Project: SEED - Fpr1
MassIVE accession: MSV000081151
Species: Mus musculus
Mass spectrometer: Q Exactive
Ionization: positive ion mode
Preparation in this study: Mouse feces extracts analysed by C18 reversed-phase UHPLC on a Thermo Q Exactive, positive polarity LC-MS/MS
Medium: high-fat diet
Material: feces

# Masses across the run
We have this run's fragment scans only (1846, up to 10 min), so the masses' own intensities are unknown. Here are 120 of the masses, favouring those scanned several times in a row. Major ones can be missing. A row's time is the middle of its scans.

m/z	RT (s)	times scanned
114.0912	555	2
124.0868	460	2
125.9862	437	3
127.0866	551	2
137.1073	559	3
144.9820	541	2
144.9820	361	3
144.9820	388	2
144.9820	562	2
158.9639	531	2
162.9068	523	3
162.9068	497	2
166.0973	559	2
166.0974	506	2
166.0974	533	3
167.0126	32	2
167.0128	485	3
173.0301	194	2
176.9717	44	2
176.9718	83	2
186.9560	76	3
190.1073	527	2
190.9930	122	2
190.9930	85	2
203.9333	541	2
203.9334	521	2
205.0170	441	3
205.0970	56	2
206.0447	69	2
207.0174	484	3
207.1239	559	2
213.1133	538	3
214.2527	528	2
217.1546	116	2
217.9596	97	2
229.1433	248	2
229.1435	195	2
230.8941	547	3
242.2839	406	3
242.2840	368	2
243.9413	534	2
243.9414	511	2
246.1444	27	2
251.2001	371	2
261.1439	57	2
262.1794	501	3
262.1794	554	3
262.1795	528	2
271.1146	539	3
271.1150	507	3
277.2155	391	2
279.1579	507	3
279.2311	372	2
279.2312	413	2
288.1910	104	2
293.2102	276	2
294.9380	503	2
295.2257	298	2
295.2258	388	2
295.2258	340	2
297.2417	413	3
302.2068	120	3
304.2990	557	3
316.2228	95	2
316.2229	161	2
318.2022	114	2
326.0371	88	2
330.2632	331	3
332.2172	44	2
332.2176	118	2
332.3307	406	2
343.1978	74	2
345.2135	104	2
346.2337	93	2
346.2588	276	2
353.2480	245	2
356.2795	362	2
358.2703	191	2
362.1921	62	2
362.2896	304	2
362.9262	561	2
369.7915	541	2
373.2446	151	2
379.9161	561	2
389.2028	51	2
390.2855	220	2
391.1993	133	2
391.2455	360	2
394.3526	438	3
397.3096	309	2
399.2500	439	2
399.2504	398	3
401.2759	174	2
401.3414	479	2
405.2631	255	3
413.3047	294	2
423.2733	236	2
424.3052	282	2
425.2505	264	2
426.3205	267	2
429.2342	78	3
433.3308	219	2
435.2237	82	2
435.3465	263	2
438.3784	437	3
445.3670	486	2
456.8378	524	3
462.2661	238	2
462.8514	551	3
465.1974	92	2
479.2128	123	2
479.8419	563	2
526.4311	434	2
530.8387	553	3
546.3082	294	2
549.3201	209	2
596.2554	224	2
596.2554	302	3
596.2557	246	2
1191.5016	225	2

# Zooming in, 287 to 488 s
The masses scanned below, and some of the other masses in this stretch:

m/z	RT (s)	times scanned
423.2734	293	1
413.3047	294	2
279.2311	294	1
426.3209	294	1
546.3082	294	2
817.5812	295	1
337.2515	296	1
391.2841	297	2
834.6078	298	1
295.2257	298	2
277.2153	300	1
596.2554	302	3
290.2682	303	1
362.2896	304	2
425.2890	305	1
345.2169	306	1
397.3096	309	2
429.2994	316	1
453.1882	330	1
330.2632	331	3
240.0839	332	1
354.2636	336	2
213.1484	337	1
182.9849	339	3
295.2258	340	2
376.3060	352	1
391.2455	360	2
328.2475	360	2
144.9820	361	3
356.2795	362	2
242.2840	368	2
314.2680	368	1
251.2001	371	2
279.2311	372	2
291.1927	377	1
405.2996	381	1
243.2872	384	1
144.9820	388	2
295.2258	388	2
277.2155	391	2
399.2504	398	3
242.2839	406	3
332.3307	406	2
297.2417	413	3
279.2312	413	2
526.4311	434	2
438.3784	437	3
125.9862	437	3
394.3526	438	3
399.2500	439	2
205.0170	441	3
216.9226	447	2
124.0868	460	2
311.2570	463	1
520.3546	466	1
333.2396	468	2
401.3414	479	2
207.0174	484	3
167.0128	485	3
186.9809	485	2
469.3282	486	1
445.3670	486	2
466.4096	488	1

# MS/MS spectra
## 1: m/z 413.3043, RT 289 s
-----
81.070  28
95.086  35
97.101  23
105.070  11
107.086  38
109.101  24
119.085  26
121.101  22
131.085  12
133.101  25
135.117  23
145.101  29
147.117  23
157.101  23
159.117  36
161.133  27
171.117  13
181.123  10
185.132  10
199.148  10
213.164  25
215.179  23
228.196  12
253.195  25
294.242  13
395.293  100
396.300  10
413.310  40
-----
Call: Composition C27H41O3+; not identified further.
Peak formulas, by exact mass:
  395.293 = C27H39O2+ loss of H2O
  253.195 = C19H25+
  215.179 = C16H23+
  213.164 = C16H21+
  199.148 = C15H19+
  185.132 = C14H17+
  181.123 = C11H17O2+
  171.117 = C13H15+
  161.133 = C12H17+
  159.117 = C12H15+
  157.101 = C12H13+
  147.117 = C11H15+
  145.101 = C11H13+
  135.117 = C10H15+
  133.101 = C10H13+
  131.085 = C10H11+
  121.101 = C9H13+
  119.085 = C9H11+
  109.101 = C8H13+
  107.086 = C8H11+
  105.070 = C8H9+
  97.101 = C7H13+
  95.086 = C7H11+
  81.070 = C6H9+

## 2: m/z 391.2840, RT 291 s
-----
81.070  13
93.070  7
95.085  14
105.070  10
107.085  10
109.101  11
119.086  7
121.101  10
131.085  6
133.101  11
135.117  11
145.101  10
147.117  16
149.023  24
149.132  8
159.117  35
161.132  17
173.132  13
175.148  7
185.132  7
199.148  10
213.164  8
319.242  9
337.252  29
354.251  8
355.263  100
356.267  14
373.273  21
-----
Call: Composition C24H39O4+; not identified further. Likely class: Steroids and steroid derivatives.
Peak formulas, by exact mass:
  373.273 = C24H37O3+ loss of H2O
  355.263 = C24H35O2+ loss of 2 H2O
  337.252 = C24H33O+ loss of 3 H2O
  319.242 = C24H31+
  213.164 = C16H21+
  199.148 = C15H19+
  185.132 = C14H17+
  175.148 = C13H19+
  173.132 = C13H17+
  161.132 = C12H17+
  159.117 = C12H15+
  149.132 = C11H17+
  149.023 = C8H5O3+
  147.117 = C11H15+
  145.101 = C11H13+
  135.117 = C10H15+
  133.101 = C10H13+
  131.085 = C10H11+
  121.101 = C9H13+
  119.086 = C9H11+
  109.101 = C8H13+
  107.085 = C8H11+
  105.070 = C8H9+
  95.085 = C7H11+
  93.070 = C7H9+
  81.070 = C6H9+

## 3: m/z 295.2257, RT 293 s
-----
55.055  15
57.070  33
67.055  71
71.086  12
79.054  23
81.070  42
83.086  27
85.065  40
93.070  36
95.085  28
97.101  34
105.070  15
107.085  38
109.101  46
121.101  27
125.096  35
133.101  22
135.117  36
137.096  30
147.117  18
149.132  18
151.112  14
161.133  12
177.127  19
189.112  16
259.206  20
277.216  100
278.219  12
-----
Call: Composition C18H31O3+; not identified further.
Peak formulas, by exact mass:
  277.216 = C18H29O2+ loss of H2O
  259.206 = C18H27O+ loss of 2 H2O
  177.127 = C12H17O+
  161.133 = C12H17+
  151.112 = C10H15O+
  149.132 = C11H17+
  147.117 = C11H15+
  137.096 = C9H13O+
  135.117 = C10H15+
  133.101 = C10H13+
  125.096 = C8H13O+
  121.101 = C9H13+
  109.101 = C8H13+
  107.085 = C8H11+
  105.070 = C8H9+
  97.101 = C7H13+
  95.085 = C7H11+
  93.070 = C7H9+
  85.065 = C5H9O+
  83.086 = C6H11+
  81.070 = C6H9+
  79.054 = C6H7+
  71.086 = C5H11+
  67.055 = C5H7+
  57.070 = C4H9+
  55.055 = C4H7+

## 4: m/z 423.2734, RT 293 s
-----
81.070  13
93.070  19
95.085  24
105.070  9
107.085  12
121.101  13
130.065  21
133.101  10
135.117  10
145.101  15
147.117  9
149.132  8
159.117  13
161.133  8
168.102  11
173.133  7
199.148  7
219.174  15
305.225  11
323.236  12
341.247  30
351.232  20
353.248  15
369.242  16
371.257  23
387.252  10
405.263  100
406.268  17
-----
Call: Composition C24H39O6+; not identified further.
Peak formulas, by exact mass:
  405.263 = C24H37O5+ loss of H2O
  387.252 = C24H35O4+ loss of 2 H2O
  369.242 = C24H33O3+ loss of 3 H2O
  351.232 = C24H31O2+
  341.247 = C23H33O2+
  323.236 = C23H31O+
  305.225 = C23H29+
  219.174 = C15H23O+
  199.148 = C15H19+
  173.133 = C13H17+
  161.133 = C12H17+
  159.117 = C12H15+
  149.132 = C11H17+
  147.117 = C11H15+
  145.101 = C11H13+
  135.117 = C10H15+
  133.101 = C10H13+
  121.101 = C9H13+
  107.085 = C8H11+
  105.070 = C8H9+
  95.085 = C7H11+
  93.070 = C7H9+
  81.070 = C6H9+

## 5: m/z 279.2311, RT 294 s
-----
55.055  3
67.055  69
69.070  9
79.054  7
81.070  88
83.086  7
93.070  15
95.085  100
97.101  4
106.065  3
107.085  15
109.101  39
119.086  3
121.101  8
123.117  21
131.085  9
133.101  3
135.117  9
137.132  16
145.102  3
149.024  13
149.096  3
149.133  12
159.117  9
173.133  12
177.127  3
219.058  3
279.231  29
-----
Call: Composition C18H31O2+; not identified further.
Peak formulas, by exact mass:
  279.231 = C18H31O2+ precursor
  149.133 = C11H17+
  137.132 = C10H17+
  135.117 = C10H15+
  131.085 = C10H11+
  123.117 = C9H15+
  121.101 = C9H13+
  109.101 = C8H13+
  107.085 = C8H11+
  95.085 = C7H11+
  93.070 = C7H9+
  83.086 = C6H11+
  81.070 = C6H9+
  79.054 = C6H7+
  69.070 = C5H9+
  67.055 = C5H7+

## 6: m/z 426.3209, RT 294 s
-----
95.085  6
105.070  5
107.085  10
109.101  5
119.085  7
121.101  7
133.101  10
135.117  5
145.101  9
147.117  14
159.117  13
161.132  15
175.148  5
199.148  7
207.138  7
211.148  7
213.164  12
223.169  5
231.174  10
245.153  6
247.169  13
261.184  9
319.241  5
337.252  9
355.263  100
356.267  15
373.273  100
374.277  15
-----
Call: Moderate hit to cholic acid, CC(CCC(=O)O)C1CCC2C3C(O)CC4CC(O)CCC4(C)C3CC(O)C12C; C24H40O5 as [M+NH4]+. The formula is firmer than the structure.
Peak formulas, by exact mass:
  373.273 = C24H37O3+ loss of 2 H2O + NH3
  355.263 = C24H35O2+
  337.252 = C24H33O+
  213.164 = C16H21+
  199.148 = C15H19+
  161.132 = C12H17+
  159.117 = C12H15+
  147.117 = C11H15+
  145.101 = C11H13+
  135.117 = C10H15+
  133.101 = C10H13+
  121.101 = C9H13+
  119.085 = C9H11+
  107.085 = C8H11+
  105.070 = C8H9+
  95.085 = C7H11+

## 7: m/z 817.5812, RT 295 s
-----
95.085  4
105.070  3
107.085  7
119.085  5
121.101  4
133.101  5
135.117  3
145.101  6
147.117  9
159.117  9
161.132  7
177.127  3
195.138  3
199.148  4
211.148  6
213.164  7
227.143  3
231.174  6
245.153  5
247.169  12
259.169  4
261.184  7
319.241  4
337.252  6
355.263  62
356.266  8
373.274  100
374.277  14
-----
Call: Comes out with scan 6, and together they fit one molecule, C24H40O5, as [M+NH4]+ there and [2M+H]+ here. The ion is then C48H81O10+.
Peak formulas, by exact mass:
  373.274 = C24H37O3+
  355.263 = C24H35O2+
  337.252 = C24H33O+
  319.241 = C24H31+
  261.184 = C17H25O2+
  247.169 = C16H23O2+
  245.153 = C16H21O2+
  231.174 = C16H23O+
  213.164 = C16H21+
  211.148 = C16H19+
  199.148 = C15H19+
  161.132 = C12H17+
  159.117 = C12H15+
  147.117 = C11H15+
  145.101 = C11H13+
  133.101 = C10H13+
  119.085 = C9H11+
  107.085 = C8H11+

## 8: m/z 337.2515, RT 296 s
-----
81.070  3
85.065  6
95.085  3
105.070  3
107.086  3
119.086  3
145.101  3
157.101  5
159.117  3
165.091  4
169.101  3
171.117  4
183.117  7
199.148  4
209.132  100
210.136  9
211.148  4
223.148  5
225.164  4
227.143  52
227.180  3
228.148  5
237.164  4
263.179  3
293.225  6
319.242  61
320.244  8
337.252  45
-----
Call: Tentative composition C24H33O+.
Peak formulas, by exact mass:
  337.252 = C24H33O+ precursor
  319.242 = C24H31+ loss of H2O
  227.143 = C16H19O+
  223.148 = C17H19+
  211.148 = C16H19+
  209.132 = C16H17+
  199.148 = C15H19+
  183.117 = C14H15+
  171.117 = C13H15+
  157.101 = C12H13+
  85.065 = C5H9O+

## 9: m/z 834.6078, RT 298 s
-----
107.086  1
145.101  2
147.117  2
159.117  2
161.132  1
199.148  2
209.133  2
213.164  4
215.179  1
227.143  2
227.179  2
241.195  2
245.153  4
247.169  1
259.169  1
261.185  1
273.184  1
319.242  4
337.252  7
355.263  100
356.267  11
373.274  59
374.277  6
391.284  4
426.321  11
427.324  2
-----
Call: Appears at about the same time as scan 6, and the two masses fit one molecule, C24H40O5, as [M+NH4]+ there and [2M+NH4]+ here. That would make the ion C48H84NO10+.
Peak formulas, by exact mass:
  426.321 = C24H44NO5+
  373.274 = C24H37O3+
  355.263 = C24H35O2+
  337.252 = C24H33O+
  319.242 = C24H31+
  213.164 = C16H21+

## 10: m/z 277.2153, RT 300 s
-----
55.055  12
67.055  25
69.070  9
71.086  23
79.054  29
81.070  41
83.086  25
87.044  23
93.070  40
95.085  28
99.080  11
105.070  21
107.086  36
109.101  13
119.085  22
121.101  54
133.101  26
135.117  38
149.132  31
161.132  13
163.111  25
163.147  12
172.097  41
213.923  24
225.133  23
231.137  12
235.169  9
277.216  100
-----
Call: Composition C18H29O2+; not identified further. Likely class: Fatty Acyls.
Peak formulas, by exact mass:
  277.216 = C18H29O2+ precursor
  235.169 = C15H23O2+ loss of C3H6
  163.111 = C11H15O+
  161.132 = C12H17+
  149.132 = C11H17+
  135.117 = C10H15+
  133.101 = C10H13+
  121.101 = C9H13+
  119.085 = C9H11+
  109.101 = C8H13+
  107.086 = C8H11+
  105.070 = C8H9+
  99.080 = C6H11O+
  95.085 = C7H11+
  93.070 = C7H9+
  87.044 = C4H7O2+
  83.086 = C6H11+
  81.070 = C6H9+
  79.054 = C6H7+
  71.086 = C5H11+
  69.070 = C5H9+
  67.055 = C5H7+
  55.055 = C4H7+

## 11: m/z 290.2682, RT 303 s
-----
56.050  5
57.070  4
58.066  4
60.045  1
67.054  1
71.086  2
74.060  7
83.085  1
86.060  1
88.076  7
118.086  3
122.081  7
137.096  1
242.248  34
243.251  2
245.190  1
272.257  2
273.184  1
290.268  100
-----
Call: C16H36NO3+; most likely C16H35NO3 as [M+H]+. No structure assigned.
Structure candidates for C16H35NO3 [M+H]+, most likely first:
  N,N-bis(2-hydroxyethyl)dodecan-1-amine oxide, CCCCCCCCCCCC[N+]([O-])(CCO)CCO, p=49%
  not listed, p=51%
Peak formulas, by exact mass:
  290.268 = C16H36NO3+ precursor
  242.248 = C15H32NO+ loss of CH4O2
  122.081 = C4H12NO3+
  118.086 = C5H12NO2+
  88.076 = C4H10NO+
  74.060 = C3H8NO+
  71.086 = C5H11+
  58.066 = C3H8N+
  57.070 = C4H9+
  56.050 = C3H6N+

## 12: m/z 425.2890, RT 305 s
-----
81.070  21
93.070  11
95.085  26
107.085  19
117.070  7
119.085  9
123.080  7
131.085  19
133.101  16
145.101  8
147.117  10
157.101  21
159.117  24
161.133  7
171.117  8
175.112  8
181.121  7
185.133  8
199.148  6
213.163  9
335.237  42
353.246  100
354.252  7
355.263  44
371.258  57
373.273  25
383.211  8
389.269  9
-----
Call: Composition C24H41O6+; not identified further.
Peak formulas, by exact mass:
  389.269 = C24H37O4+ loss of 2 H2O
  371.258 = C24H35O3+ loss of 3 H2O
  353.246 = C24H33O2+
  335.237 = C24H31O+
  213.163 = C16H21+
  199.148 = C15H19+
  185.133 = C14H17+
  175.112 = C12H15O+
  171.117 = C13H15+
  161.133 = C12H17+
  159.117 = C12H15+
  157.101 = C12H13+
  147.117 = C11H15+
  145.101 = C11H13+
  133.101 = C10H13+
  131.085 = C10H11+
  123.080 = C8H11O+
  119.085 = C9H11+
  117.070 = C9H9+
  107.085 = C8H11+
  95.085 = C7H11+
  93.070 = C7H9+
  81.070 = C6H9+

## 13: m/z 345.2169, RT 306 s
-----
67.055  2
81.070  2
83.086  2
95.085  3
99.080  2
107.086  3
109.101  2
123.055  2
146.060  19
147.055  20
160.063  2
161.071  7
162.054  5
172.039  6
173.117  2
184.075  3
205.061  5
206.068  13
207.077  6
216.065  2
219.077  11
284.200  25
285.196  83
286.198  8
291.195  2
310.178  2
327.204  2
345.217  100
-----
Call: C20H29N2O3+; most likely C20H28N2O3 as [M+H]+. No structure assigned.
Peak formulas, by exact mass:
  345.217 = C20H29N2O3+ precursor
  285.196 = C18H25N2O+ loss of C2H4O2
  284.200 = C19H26NO+ loss of CH3NO2
  219.077 = C11H11N2O3+
  207.077 = C10H11N2O3+
  206.068 = C10H10N2O3+•
  205.061 = C10H9N2O3+
  172.039 = C10H6NO2+
  162.054 = C9H8NO2+
  161.071 = C9H9N2O+
  147.055 = C8H7N2O+
  146.060 = C9H8NO+

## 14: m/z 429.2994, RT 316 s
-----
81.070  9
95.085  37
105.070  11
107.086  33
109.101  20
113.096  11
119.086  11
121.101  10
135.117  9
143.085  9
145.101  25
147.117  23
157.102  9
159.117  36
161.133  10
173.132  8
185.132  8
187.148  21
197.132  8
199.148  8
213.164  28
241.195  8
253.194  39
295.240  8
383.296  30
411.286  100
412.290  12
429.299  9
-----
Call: Composition C27H41O4+; not identified further.
Peak formulas, by exact mass:
  429.299 = C27H41O4+ precursor
  383.296 = C26H39O2+ loss of CH2O2
  253.194 = C19H25+
  241.195 = C18H25+
  213.164 = C16H21+
  199.148 = C15H19+
  197.132 = C15H17+
  187.148 = C14H19+
  185.132 = C14H17+
  173.132 = C13H17+
  161.133 = C12H17+
  159.117 = C12H15+
  157.102 = C12H13+
  147.117 = C11H15+
  145.101 = C11H13+
  143.085 = C11H11+
  135.117 = C10H15+
  121.101 = C9H13+
  119.086 = C9H11+
  113.096 = C7H13O+
  109.101 = C8H13+
  107.086 = C8H11+
  105.070 = C8H9+
  95.085 = C7H11+
  81.070 = C6H9+

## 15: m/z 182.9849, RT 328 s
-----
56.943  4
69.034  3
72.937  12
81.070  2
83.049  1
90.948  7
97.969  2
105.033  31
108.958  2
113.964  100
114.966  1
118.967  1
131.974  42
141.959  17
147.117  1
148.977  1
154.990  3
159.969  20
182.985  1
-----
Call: Reads as inorganic or metal-containing ion.

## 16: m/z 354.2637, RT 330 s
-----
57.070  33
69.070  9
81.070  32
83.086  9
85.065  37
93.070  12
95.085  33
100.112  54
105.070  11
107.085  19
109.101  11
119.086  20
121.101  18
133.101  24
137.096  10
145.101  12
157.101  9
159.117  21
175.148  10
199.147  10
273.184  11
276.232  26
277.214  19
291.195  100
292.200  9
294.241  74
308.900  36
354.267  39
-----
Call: Composition C20H36NO4+; not identified further. A better scan would help confirm this.
Peak formulas, by exact mass:
  354.267 = C20H36NO4+ precursor
  291.195 = C18H27O3+
  276.232 = C18H30NO+ loss of C2H6O3
  273.184 = C18H25O2+
  175.148 = C13H19+
  159.117 = C12H15+
  157.101 = C12H13+
  145.101 = C11H13+
  137.096 = C9H13O+
  133.101 = C10H13+
  121.101 = C9H13+
  119.086 = C9H11+
  109.101 = C8H13+
  107.085 = C8H11+
  105.070 = C8H9+
  100.112 = C6H14N+
  95.085 = C7H11+
  93.070 = C7H9+
  85.065 = C5H9O+
  83.086 = C6H11+
  81.070 = C6H9+
  69.070 = C5H9+
  57.070 = C4H9+

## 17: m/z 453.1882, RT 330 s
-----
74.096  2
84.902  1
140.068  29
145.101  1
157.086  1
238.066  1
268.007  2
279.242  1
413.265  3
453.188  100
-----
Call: Tentative composition C24H30NaO7+. This ion alone may not settle the call.

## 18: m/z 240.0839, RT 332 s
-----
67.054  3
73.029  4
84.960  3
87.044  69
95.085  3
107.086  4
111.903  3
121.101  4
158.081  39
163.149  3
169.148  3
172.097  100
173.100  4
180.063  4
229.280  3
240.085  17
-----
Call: Tentative composition C9H15NNaO5+. This ion alone may not settle the call.
Peak formulas, by exact mass:
  240.085 = C9H15NNaO5+ precursor
  180.063 = C7H11NNaO3+ loss of C2H4O2
  172.097 = C8H14NO3+ loss of CHNaO2
  158.081 = C7H12NO3+ loss of C2H3NaO2
  87.044 = C4H7O2+
  73.029 = C3H5O2+

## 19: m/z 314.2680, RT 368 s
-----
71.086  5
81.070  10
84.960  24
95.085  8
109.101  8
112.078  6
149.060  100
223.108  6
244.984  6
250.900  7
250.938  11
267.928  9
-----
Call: Tentative composition C18H36NO3+.

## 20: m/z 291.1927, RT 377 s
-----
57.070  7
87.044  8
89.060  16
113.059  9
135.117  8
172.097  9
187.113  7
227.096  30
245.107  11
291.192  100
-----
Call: Composition C16H28NaO3+; not identified further. This ion alone may not settle the call.

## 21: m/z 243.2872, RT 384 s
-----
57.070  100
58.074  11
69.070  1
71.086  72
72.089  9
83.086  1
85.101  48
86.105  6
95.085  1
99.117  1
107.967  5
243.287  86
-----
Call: Composition C16H36N+; not identified further. Likely class: Organonitrogen compounds. What was isolated is the M+1 isotope of that ion.

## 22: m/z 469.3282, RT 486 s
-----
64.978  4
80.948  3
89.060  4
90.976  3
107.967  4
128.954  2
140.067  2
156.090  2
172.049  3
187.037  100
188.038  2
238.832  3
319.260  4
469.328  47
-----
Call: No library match. Tentative formulas, best first: C28H46NaO4+ 0.11.

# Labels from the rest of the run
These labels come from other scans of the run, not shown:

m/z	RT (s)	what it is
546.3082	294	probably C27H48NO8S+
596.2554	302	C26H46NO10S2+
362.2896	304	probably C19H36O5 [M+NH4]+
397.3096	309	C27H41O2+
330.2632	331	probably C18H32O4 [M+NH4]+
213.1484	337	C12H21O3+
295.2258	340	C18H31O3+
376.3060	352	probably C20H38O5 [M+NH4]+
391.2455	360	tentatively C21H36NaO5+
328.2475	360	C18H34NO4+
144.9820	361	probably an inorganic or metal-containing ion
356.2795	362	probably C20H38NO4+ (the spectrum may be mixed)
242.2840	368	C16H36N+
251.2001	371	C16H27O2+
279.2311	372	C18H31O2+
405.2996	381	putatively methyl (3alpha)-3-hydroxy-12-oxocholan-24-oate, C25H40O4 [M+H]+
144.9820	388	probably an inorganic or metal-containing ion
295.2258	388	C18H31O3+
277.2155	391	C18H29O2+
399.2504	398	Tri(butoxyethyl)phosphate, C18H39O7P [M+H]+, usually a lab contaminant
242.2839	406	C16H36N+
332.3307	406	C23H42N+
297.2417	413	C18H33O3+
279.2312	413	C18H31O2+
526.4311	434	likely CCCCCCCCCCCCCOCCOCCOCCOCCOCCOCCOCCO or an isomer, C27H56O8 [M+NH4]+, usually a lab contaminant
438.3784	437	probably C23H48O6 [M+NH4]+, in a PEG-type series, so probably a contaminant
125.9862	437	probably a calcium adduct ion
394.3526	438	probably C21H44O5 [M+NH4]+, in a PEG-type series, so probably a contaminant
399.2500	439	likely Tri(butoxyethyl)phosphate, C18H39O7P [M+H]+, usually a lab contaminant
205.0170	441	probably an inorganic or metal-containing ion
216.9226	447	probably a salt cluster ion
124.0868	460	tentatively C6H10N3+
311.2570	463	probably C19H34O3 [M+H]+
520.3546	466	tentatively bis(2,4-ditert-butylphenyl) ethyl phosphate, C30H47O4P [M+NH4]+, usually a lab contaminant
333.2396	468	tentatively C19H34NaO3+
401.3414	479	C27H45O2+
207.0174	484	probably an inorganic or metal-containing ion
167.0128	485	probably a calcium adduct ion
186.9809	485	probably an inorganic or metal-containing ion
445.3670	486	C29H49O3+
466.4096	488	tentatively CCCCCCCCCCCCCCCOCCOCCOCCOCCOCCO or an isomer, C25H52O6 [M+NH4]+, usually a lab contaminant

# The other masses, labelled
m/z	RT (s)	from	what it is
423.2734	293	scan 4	C24H39O6+
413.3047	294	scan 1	C27H41O3+
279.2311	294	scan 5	C18H31O2+
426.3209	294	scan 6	tentatively cholic acid or an isomer, C24H40O5 [M+NH4]+
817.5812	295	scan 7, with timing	probably [2M+H]+ of the molecule that gives 426.3209 (tentatively cholic acid or an isomer)
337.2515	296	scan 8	tentatively C24H33O+
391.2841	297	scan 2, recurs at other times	C24H39O4+ (perhaps background, or a peak's tail)
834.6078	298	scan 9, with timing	probably [2M+NH4]+ of the molecule that gives 426.3209 (tentatively cholic acid or an isomer)
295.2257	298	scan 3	C18H31O3+
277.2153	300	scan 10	C18H29O2+
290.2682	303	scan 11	probably C16H35NO3 [M+H]+
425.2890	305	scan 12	C24H41O6+
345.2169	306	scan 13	probably C20H28N2O3 [M+H]+
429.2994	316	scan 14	C27H41O4+
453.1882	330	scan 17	tentatively C24H30NaO7+
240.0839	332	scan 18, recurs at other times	tentatively C9H15NNaO5+ (perhaps background, or a peak's tail)
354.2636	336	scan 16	probably C20H36NO4+
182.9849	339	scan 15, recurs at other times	probably an inorganic or metal-containing ion (perhaps background, or a peak's tail)
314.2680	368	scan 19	tentatively C18H36NO3+
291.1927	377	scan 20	probably C16H28NaO3+
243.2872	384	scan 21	perhaps an isotope peak of C16H36N+
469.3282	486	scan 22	unlabelled

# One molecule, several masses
- At 294 s, 3 masses probably come from one molecule, tentatively cholic acid or an isomer (C24H40O5): 426.3209 [M+NH4]+, 817.5812 [2M+H]+ and 834.6078 [2M+NH4]+.